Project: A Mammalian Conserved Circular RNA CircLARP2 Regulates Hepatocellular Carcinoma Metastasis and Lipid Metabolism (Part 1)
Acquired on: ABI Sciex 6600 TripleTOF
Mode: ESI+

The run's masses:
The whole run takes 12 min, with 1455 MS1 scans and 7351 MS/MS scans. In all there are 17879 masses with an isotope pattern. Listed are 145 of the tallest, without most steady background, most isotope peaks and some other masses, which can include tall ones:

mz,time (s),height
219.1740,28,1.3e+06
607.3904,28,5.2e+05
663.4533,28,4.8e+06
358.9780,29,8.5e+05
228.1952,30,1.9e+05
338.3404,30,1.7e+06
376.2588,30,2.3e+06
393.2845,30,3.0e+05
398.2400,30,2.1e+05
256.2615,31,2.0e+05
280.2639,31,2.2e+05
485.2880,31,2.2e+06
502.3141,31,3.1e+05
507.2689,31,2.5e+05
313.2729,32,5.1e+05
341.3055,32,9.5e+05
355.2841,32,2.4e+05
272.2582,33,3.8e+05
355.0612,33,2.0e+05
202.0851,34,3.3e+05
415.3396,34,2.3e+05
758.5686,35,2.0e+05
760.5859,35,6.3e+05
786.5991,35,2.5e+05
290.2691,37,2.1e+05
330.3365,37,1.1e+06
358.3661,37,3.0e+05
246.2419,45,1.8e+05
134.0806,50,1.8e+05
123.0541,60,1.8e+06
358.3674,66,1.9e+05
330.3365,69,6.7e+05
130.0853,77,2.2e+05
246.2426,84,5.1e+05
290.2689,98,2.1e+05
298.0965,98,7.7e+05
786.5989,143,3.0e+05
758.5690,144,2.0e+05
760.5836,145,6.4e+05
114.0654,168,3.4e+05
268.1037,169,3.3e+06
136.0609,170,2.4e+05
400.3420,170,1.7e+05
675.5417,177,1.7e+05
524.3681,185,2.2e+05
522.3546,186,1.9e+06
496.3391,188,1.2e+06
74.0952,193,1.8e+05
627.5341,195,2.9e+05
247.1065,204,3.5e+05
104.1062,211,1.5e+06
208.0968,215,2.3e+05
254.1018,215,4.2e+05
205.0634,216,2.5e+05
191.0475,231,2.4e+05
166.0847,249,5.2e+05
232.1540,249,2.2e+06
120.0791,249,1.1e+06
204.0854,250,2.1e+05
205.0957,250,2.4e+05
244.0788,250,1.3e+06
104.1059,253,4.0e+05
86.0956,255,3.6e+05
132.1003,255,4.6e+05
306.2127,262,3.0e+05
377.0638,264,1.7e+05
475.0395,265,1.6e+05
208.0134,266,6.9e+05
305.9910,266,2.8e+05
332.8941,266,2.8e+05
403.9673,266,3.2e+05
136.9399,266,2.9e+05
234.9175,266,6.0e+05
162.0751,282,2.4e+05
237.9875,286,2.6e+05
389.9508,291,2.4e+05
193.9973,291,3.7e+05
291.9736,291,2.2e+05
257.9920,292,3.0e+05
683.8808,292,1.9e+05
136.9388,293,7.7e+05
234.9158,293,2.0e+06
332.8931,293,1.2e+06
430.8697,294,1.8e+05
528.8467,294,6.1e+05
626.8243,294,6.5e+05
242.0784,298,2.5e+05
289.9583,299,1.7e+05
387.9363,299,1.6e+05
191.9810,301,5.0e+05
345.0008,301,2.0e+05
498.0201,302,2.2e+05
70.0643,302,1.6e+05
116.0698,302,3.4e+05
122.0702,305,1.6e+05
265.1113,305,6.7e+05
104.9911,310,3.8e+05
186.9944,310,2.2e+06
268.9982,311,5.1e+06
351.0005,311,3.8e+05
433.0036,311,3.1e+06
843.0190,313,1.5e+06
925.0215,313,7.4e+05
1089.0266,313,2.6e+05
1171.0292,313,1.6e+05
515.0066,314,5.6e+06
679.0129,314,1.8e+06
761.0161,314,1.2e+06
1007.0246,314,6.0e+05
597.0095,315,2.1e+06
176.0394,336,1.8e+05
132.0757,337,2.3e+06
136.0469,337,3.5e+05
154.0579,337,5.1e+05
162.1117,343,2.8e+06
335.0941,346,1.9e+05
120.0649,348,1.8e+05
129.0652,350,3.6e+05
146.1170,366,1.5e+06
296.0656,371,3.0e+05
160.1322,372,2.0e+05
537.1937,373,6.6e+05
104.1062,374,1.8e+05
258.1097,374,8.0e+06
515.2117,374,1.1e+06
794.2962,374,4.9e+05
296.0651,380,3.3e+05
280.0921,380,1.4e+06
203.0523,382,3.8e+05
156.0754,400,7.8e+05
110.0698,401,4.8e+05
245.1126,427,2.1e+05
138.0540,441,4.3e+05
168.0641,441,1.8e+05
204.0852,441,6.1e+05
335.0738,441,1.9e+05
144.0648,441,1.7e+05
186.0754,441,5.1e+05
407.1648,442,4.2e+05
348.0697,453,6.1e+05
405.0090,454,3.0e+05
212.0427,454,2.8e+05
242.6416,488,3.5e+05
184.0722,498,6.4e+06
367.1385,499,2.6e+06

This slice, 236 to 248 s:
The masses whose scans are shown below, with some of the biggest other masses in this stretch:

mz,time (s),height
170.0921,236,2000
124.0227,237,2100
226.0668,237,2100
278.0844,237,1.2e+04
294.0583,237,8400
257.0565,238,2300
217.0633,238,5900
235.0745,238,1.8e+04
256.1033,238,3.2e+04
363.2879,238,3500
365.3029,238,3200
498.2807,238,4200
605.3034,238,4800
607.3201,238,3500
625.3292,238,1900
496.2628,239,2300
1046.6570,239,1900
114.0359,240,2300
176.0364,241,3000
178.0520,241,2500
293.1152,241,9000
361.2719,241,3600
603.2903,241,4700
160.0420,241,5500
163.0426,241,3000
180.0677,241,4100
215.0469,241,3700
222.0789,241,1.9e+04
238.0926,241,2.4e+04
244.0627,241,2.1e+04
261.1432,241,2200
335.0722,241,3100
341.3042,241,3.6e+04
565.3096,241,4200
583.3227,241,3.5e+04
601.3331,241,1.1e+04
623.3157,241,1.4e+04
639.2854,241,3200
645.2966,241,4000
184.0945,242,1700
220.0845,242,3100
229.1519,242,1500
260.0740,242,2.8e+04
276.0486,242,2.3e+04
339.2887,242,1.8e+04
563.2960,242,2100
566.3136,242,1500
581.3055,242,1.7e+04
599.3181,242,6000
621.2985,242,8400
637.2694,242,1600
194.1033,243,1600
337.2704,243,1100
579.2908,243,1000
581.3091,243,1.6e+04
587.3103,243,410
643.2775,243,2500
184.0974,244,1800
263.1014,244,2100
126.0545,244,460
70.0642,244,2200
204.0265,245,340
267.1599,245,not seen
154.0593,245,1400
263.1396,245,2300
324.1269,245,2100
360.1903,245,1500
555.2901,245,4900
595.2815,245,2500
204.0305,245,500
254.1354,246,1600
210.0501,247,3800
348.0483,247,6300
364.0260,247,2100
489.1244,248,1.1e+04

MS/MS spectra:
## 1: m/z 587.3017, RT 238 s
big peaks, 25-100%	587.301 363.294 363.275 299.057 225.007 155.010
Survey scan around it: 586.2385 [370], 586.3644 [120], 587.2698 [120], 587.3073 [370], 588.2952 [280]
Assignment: Ion formula probably C26H49N2NaO9P+. Another ion of the same compound would help confirm this.

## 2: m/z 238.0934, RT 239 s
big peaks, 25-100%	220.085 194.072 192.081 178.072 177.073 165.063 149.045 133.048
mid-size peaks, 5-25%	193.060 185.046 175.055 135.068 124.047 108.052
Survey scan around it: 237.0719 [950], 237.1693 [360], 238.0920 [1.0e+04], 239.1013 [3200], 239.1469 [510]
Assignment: Tentatively Biopterin, CC(O)C(O)c1cnc2[nH]c(=N)nc(O)c2n1 (C9H11N5O3, [M+H]+).

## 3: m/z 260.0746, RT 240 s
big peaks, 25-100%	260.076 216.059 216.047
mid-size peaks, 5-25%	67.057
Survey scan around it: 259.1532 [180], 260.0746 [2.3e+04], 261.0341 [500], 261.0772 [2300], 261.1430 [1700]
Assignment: Elutes with scan 2, and the two masses fit one molecule, C9H11N5O3, as [M+H]+ there and [M+Na]+ here. The ion is then C9H11N5NaO3+.

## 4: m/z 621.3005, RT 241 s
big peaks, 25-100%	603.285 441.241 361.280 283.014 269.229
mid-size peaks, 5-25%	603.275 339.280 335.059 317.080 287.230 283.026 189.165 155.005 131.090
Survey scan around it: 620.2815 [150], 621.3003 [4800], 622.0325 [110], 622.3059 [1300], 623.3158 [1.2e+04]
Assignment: Composition C27H51NaO12P+; not identified further. A better scan would help confirm this.

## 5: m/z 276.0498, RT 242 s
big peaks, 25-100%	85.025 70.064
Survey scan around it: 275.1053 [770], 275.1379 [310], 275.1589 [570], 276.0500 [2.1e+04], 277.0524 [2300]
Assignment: Comes out with scan 2, and the two masses fit one molecule, C9H11N5O3, as [M+H]+ there and [M+K]+ here. Tentatively Biopterin, CC(O)C(O)c1cnc2[nH]c(=N)nc(O)c2n1 (C9H11N5O3, [M+K]+). Another ion of the same compound would help confirm this.
Peak formulas, by exact mass:
- 70.064: C4H8N+

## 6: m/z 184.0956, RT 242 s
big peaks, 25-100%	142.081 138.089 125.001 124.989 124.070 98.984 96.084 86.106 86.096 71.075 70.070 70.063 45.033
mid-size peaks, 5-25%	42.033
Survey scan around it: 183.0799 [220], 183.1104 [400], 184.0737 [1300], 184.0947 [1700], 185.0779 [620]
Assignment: Ion formula probably C9H14NO3+. Another ion of the same compound would help confirm this. Much of the strong signal is not assigned to this ion. The spectrum may be mixed.

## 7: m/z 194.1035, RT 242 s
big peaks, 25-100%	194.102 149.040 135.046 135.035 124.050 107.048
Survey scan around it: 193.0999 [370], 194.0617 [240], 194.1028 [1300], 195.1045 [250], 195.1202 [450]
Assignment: Ion formula probably C8H12N5O+. This spectrum alone may not be enough to confirm it.
Chance of each structure for C8H11N5O [M+H]+:
- 2-(dimethylamino)-9-methyl-1H-purin-6-one, CN(C)c1nc2c(ncn2C)c(=O)[nH]1 (12%)
- CN(C)c1nc(O)c2c(ncn2C)n1 (5%)
- 2-(dimethylamino)-3-methyl-7H-purin-6-one, CN(C)c1nc(=O)c2[nH]cnc2n1C (3%)
- none of these (80%)
Peak formulas, by exact mass:
- 124.050: C5H6N3O+
- 194.102: precursor

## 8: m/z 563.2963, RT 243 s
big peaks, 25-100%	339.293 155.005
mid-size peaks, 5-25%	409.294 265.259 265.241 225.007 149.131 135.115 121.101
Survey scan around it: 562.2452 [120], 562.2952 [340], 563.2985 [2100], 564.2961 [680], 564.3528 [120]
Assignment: Ion formula probably C27H48O10P+. Another ion of the same compound would help confirm this.

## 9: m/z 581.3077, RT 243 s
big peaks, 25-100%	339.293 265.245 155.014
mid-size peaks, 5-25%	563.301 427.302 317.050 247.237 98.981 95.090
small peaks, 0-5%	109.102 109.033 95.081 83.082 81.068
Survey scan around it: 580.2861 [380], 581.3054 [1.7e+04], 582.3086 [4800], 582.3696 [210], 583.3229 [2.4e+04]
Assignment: Composition C27H50O11P+; not identified further. Another ion of the same compound would help confirm this.

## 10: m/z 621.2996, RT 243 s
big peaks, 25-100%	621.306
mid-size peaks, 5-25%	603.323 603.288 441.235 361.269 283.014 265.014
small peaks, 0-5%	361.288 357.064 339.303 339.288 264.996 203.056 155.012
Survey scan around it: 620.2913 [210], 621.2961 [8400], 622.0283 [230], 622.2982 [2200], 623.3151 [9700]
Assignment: Formula candidates: C31H45N2O11+ 0.15. Mass differences fit H2O to 603.288, C6H12O6 to 441.235.

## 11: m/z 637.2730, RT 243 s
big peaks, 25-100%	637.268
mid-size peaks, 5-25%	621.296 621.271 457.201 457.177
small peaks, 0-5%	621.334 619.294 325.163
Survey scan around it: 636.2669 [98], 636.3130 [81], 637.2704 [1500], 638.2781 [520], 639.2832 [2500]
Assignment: Comes out with scan 4, and together they fit one molecule, C27H51O12P, as [M+Na]+ there and [M+K]+ here. The ion is then C27H51KO12P+.

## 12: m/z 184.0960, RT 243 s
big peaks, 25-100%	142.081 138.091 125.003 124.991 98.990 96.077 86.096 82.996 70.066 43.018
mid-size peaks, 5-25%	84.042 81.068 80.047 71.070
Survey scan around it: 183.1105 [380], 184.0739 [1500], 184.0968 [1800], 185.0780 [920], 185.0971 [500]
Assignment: Mass differences fit CH2O2 to 138.091. Small ions: 86.096 C5H12N+, 70.066 C4H8N+, 43.018 C2H3O+. Possible markers: 86.096 (leucine or isoleucine immonium), 70.066 (proline immonium).

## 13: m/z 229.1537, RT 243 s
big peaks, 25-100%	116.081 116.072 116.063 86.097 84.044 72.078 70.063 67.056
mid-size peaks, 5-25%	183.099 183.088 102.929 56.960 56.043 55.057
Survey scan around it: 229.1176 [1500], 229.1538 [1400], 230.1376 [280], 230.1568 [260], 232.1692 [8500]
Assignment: Ion formula probably C11H21N2O3+. The spectrum may be mixed.

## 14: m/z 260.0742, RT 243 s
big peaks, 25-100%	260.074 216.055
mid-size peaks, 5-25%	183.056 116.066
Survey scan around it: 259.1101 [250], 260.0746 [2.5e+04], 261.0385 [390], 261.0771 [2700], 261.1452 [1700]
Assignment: Comes out with scan 2, and together they fit one molecule, C9H11N5O3, as [M+H]+ there and [M+Na]+ here. The ion is then C9H11N5NaO3+.

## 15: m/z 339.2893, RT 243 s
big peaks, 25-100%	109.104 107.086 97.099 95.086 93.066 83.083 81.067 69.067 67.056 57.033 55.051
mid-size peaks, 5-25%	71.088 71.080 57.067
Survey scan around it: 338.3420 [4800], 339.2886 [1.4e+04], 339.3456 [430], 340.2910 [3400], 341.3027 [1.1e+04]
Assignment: Small ions: 107.086 C8H11+, 95.086 C7H11+, 57.033 C3H5O+.

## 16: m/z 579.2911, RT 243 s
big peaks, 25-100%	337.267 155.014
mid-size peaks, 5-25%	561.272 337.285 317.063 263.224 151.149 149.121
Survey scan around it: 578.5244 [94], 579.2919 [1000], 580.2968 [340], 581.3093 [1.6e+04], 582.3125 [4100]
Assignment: Ion formula probably C32H44NaO8+. Another ion of the same compound would help confirm this.

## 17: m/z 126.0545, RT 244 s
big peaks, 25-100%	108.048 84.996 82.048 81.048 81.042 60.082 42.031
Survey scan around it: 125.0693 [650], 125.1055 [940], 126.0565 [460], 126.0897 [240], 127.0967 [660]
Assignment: Ion formula probably C6H8NO2+. Much of the strong signal is not assigned to this ion. The spectrum may be mixed.

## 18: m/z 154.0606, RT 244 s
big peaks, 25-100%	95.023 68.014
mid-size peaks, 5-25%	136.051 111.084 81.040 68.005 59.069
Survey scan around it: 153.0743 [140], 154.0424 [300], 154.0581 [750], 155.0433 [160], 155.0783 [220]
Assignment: Tentatively 4-amino-2-methylpyrimidine-5-carboxylic acid, Cc1ncc(C(=O)O)c(N)n1 (C6H7N3O2, [M+H]+).
Chance of each structure for C6H7N3O2 [M+H]+:
- 4-amino-2-methylpyrimidine-5-carboxylic acid, Cc1ncc(C(=O)O)c(N)n1 (68%)
- none of these (32%)
Peak formulas, by exact mass:
- 68.014: C3H2NO+
- 95.023: C4H3N2O+
- 136.051: C6H6N3O+

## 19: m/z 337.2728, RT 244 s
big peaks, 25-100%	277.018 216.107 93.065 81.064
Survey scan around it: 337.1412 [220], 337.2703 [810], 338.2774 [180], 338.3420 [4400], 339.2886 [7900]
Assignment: Composition C21H37O3+; not identified further. Possibly formed in the source. Much of the strong signal is not assigned to this ion. The spectrum may be mixed.

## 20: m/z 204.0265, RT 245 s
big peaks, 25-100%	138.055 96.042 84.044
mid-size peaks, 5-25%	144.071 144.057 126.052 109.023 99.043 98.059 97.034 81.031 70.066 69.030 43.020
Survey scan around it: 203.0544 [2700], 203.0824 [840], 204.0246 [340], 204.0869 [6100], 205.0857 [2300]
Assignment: Small ions: 84.044 C4H6NO+. Possible markers: 84.044 (glutamate or glutamine fragment). The spectrum may be mixed.

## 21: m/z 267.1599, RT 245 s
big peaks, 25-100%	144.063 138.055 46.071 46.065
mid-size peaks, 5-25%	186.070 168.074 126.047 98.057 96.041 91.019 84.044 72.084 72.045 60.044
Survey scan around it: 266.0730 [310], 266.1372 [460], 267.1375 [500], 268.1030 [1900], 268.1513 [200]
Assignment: Small ions: 72.045 C3H6NO+, 60.044 C2H6NO+, 46.065 C2H8N+.

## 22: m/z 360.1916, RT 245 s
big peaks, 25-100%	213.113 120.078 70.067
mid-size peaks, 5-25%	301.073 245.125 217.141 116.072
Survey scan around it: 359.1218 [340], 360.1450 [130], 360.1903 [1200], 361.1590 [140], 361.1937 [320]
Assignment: Composition C19H26N3O4+; not identified further. A better scan would help confirm this.

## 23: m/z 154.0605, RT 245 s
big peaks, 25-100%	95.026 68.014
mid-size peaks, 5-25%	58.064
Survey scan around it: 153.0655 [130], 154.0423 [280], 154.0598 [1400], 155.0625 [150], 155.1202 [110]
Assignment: Tentatively 4-amino-2-methylpyrimidine-5-carboxylic acid, Cc1ncc(C(=O)O)c(N)n1 (C6H7N3O2, [M+H]+). A better scan would help confirm this.
Chance of each structure for C6H7N3O2 [M+H]+:
- 4-amino-2-methylpyrimidine-5-carboxylic acid, Cc1ncc(C(=O)O)c(N)n1 (67%)
- none of these (33%)
Peak formulas, by exact mass:
- 58.064: C3H8N+
- 68.014: C3H2NO+

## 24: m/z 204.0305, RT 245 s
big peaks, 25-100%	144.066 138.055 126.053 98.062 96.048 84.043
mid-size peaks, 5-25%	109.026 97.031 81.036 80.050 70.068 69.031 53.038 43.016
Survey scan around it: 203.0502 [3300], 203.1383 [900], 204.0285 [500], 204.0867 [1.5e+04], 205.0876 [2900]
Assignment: Small ions: 43.016 C2H3O+. The spectrum may be mixed.

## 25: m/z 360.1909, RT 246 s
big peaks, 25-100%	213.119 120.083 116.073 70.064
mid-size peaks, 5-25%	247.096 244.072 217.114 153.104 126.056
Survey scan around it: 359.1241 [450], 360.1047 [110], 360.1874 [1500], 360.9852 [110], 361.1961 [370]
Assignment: Composition C19H26N3O4+; not identified further. A better scan would help confirm this. Much of the strong signal is not assigned to this ion.

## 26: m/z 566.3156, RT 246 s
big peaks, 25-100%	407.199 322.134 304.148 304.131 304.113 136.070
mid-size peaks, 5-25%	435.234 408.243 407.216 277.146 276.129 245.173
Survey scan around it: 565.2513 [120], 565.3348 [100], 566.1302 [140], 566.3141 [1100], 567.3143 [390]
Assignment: Ion formula probably C27H50O10P+. What was isolated is the M+1 isotope of that ion.

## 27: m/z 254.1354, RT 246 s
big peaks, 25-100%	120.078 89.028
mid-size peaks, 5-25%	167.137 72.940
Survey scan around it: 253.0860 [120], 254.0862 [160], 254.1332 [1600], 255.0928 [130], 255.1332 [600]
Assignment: Tentatively the lipid CAR 4:0 (C11H21NO4, [M+Na]+). Another ion of the same compound would help confirm this.
Peak formulas, by exact mass:
- 120.078: C6H11NNa+

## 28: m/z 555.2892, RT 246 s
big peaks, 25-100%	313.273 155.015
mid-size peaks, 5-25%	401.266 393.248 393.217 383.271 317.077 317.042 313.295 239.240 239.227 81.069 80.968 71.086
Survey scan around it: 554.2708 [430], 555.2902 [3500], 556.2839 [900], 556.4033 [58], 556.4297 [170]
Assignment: Probably LPI 16:0, C25H49O12P, as [M+H-H2O]+. A better scan would help confirm this.
Peak formulas, by exact mass:
- 71.086: C5H11+
- 81.069: C6H9+
- 313.273: C19H37O3+
- 383.271: C22H40O3P+
- 393.217: C22H34O4P+
- 393.248: C19H37O8+
- 401.266: C18H42O7P+

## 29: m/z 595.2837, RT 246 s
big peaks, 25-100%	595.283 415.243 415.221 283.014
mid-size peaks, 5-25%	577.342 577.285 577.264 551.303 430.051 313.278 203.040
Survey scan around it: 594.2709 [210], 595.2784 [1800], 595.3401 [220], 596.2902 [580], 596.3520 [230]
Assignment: Formula candidates: C34H41F2N2O3S+ 0.33. Mass differences fit C6H12O6 to 415.221.

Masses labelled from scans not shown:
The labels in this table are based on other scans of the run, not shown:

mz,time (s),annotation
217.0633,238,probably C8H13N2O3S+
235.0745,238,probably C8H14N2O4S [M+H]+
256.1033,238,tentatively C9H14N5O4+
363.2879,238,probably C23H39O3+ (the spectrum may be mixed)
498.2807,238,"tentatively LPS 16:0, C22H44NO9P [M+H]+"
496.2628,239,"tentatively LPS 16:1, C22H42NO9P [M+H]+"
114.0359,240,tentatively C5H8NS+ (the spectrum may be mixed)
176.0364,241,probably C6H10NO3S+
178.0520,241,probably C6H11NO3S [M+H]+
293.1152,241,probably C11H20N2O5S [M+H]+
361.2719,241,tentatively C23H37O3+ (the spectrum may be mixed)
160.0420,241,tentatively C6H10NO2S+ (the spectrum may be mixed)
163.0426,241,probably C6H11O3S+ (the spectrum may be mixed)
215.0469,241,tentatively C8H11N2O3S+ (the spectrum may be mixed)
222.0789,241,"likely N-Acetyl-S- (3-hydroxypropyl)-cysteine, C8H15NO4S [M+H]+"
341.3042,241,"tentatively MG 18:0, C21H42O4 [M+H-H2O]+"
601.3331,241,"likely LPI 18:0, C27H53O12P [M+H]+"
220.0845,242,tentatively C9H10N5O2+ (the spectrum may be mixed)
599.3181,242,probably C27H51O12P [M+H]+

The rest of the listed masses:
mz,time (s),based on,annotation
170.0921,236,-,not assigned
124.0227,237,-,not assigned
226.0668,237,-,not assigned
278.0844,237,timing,probably [M+Na]+ of the molecule that gives 256.1033 (tentatively C9H13N5O4)
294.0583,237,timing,probably [M+K]+ of the molecule that gives 256.1033 (tentatively C9H13N5O4)
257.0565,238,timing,probably [M+Na]+ of the molecule that gives 235.0745 (C8H14N2O4S)
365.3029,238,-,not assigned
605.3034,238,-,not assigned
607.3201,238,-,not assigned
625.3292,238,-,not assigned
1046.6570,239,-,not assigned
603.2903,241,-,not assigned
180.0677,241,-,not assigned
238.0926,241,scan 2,"tentatively Biopterin, C9H11N5O3 [M+H]+"
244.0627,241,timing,probably [M+Na]+ of the molecule that gives 222.0789 (likely N-Acetyl-S- (3-hydroxypropyl)-cysteine)
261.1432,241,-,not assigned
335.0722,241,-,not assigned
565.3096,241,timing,probably [M+H-2H2O]+ of the molecule that gives 601.3331 (likely LPI 18:0)
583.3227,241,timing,probably [M+H-H2O]+ of the molecule that gives 601.3331 (likely LPI 18:0)
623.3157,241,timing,probably [M+Na]+ of the molecule that gives 601.3331 (likely LPI 18:0)
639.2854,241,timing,probably [M+K]+ of the molecule that gives 601.3331 (likely LPI 18:0)
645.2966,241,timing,probably [M+2Na-H]+ of the molecule that gives 601.3331 (likely LPI 18:0)
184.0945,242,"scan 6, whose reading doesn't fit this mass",not assigned
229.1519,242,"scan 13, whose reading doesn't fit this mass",not assigned
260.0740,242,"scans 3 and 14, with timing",probably [M+Na]+ of the molecule that gives 238.0926 (tentatively Biopterin)
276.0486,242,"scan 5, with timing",probably [M+K]+ of the molecule that gives 238.0926 (tentatively Biopterin)
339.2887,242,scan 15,not assigned
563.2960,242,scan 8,tentatively C27H48O10P+
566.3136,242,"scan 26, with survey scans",probably an isotope peak of 565.3096
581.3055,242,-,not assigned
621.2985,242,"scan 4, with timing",probably [M+Na]+ of the molecule that gives 599.3181 (C27H51O12P)
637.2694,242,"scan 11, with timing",probably [M+K]+ of the molecule that gives 599.3181 (C27H51O12P)
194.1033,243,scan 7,tentatively C8H12N5O+
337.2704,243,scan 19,probably C21H37O3+ (the spectrum may be mixed)
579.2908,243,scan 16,tentatively C32H44NaO8+
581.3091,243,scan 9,probably C27H50O11P+
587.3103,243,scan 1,tentatively C26H49N2NaO9P+
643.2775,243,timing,probably [M+2Na-H]+ of the molecule that gives 599.3181 (C27H51O12P)
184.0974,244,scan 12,not assigned
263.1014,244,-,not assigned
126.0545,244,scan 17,tentatively C6H8NO2+ (the spectrum may be mixed)
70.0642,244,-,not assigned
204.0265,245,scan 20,not assigned
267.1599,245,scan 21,not assigned
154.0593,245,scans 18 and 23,"tentatively 4-amino-2-methylpyrimidine-5-carboxylic acid, C6H7N3O2 [M+H]+"
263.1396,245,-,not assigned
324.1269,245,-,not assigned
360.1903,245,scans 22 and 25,probably C19H26N3O4+
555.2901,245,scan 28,"likely LPI 16:0, C25H49O12P [M+H-H2O]+"
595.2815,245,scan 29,not assigned
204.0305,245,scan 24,not assigned
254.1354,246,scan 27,"tentatively CAR 4:0, C11H21NO4 [M+Na]+"
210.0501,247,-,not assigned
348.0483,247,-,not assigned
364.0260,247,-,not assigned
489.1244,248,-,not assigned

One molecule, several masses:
- At 238 s, 2 masses probably come from one molecule, C8H14N2O4S: 235.0745 [M+H]+ and 257.0565 [M+Na]+.
- At 238 s, 3 masses probably come from one molecule, C9H13N5O4: 256.1033 [M+H]+, 278.0844 [M+Na]+ and 294.0583 [M+K]+.
- At 241 s, 2 masses probably come from one molecule, likely N-Acetyl-S- (3-hydroxypropyl)-cysteine (C8H15NO4S): 222.0789 [M+H]+ and 244.0627 [M+Na]+.
- At 241 s, 6 masses probably come from one molecule, likely LPI 18:0 (C27H53O12P): 601.3331 [M+H]+, 623.3157 [M+Na]+, 639.2854 [M+K]+, 583.3227 [M+H-H2O]+, 565.3096 [M+H-2H2O]+ and 645.2966 [M+2Na-H]+.
- At 241 s, 3 masses probably come from one molecule, tentatively Biopterin (C9H11N5O3): 238.0926 [M+H]+, 260.0740 [M+Na]+ and 276.0486 [M+K]+.
- At 242 s, 4 masses probably come from one molecule, C27H51O12P: 599.3181 [M+H]+, 621.2985 [M+Na]+, 637.2694 [M+K]+ and 643.2775 [M+2Na-H]+.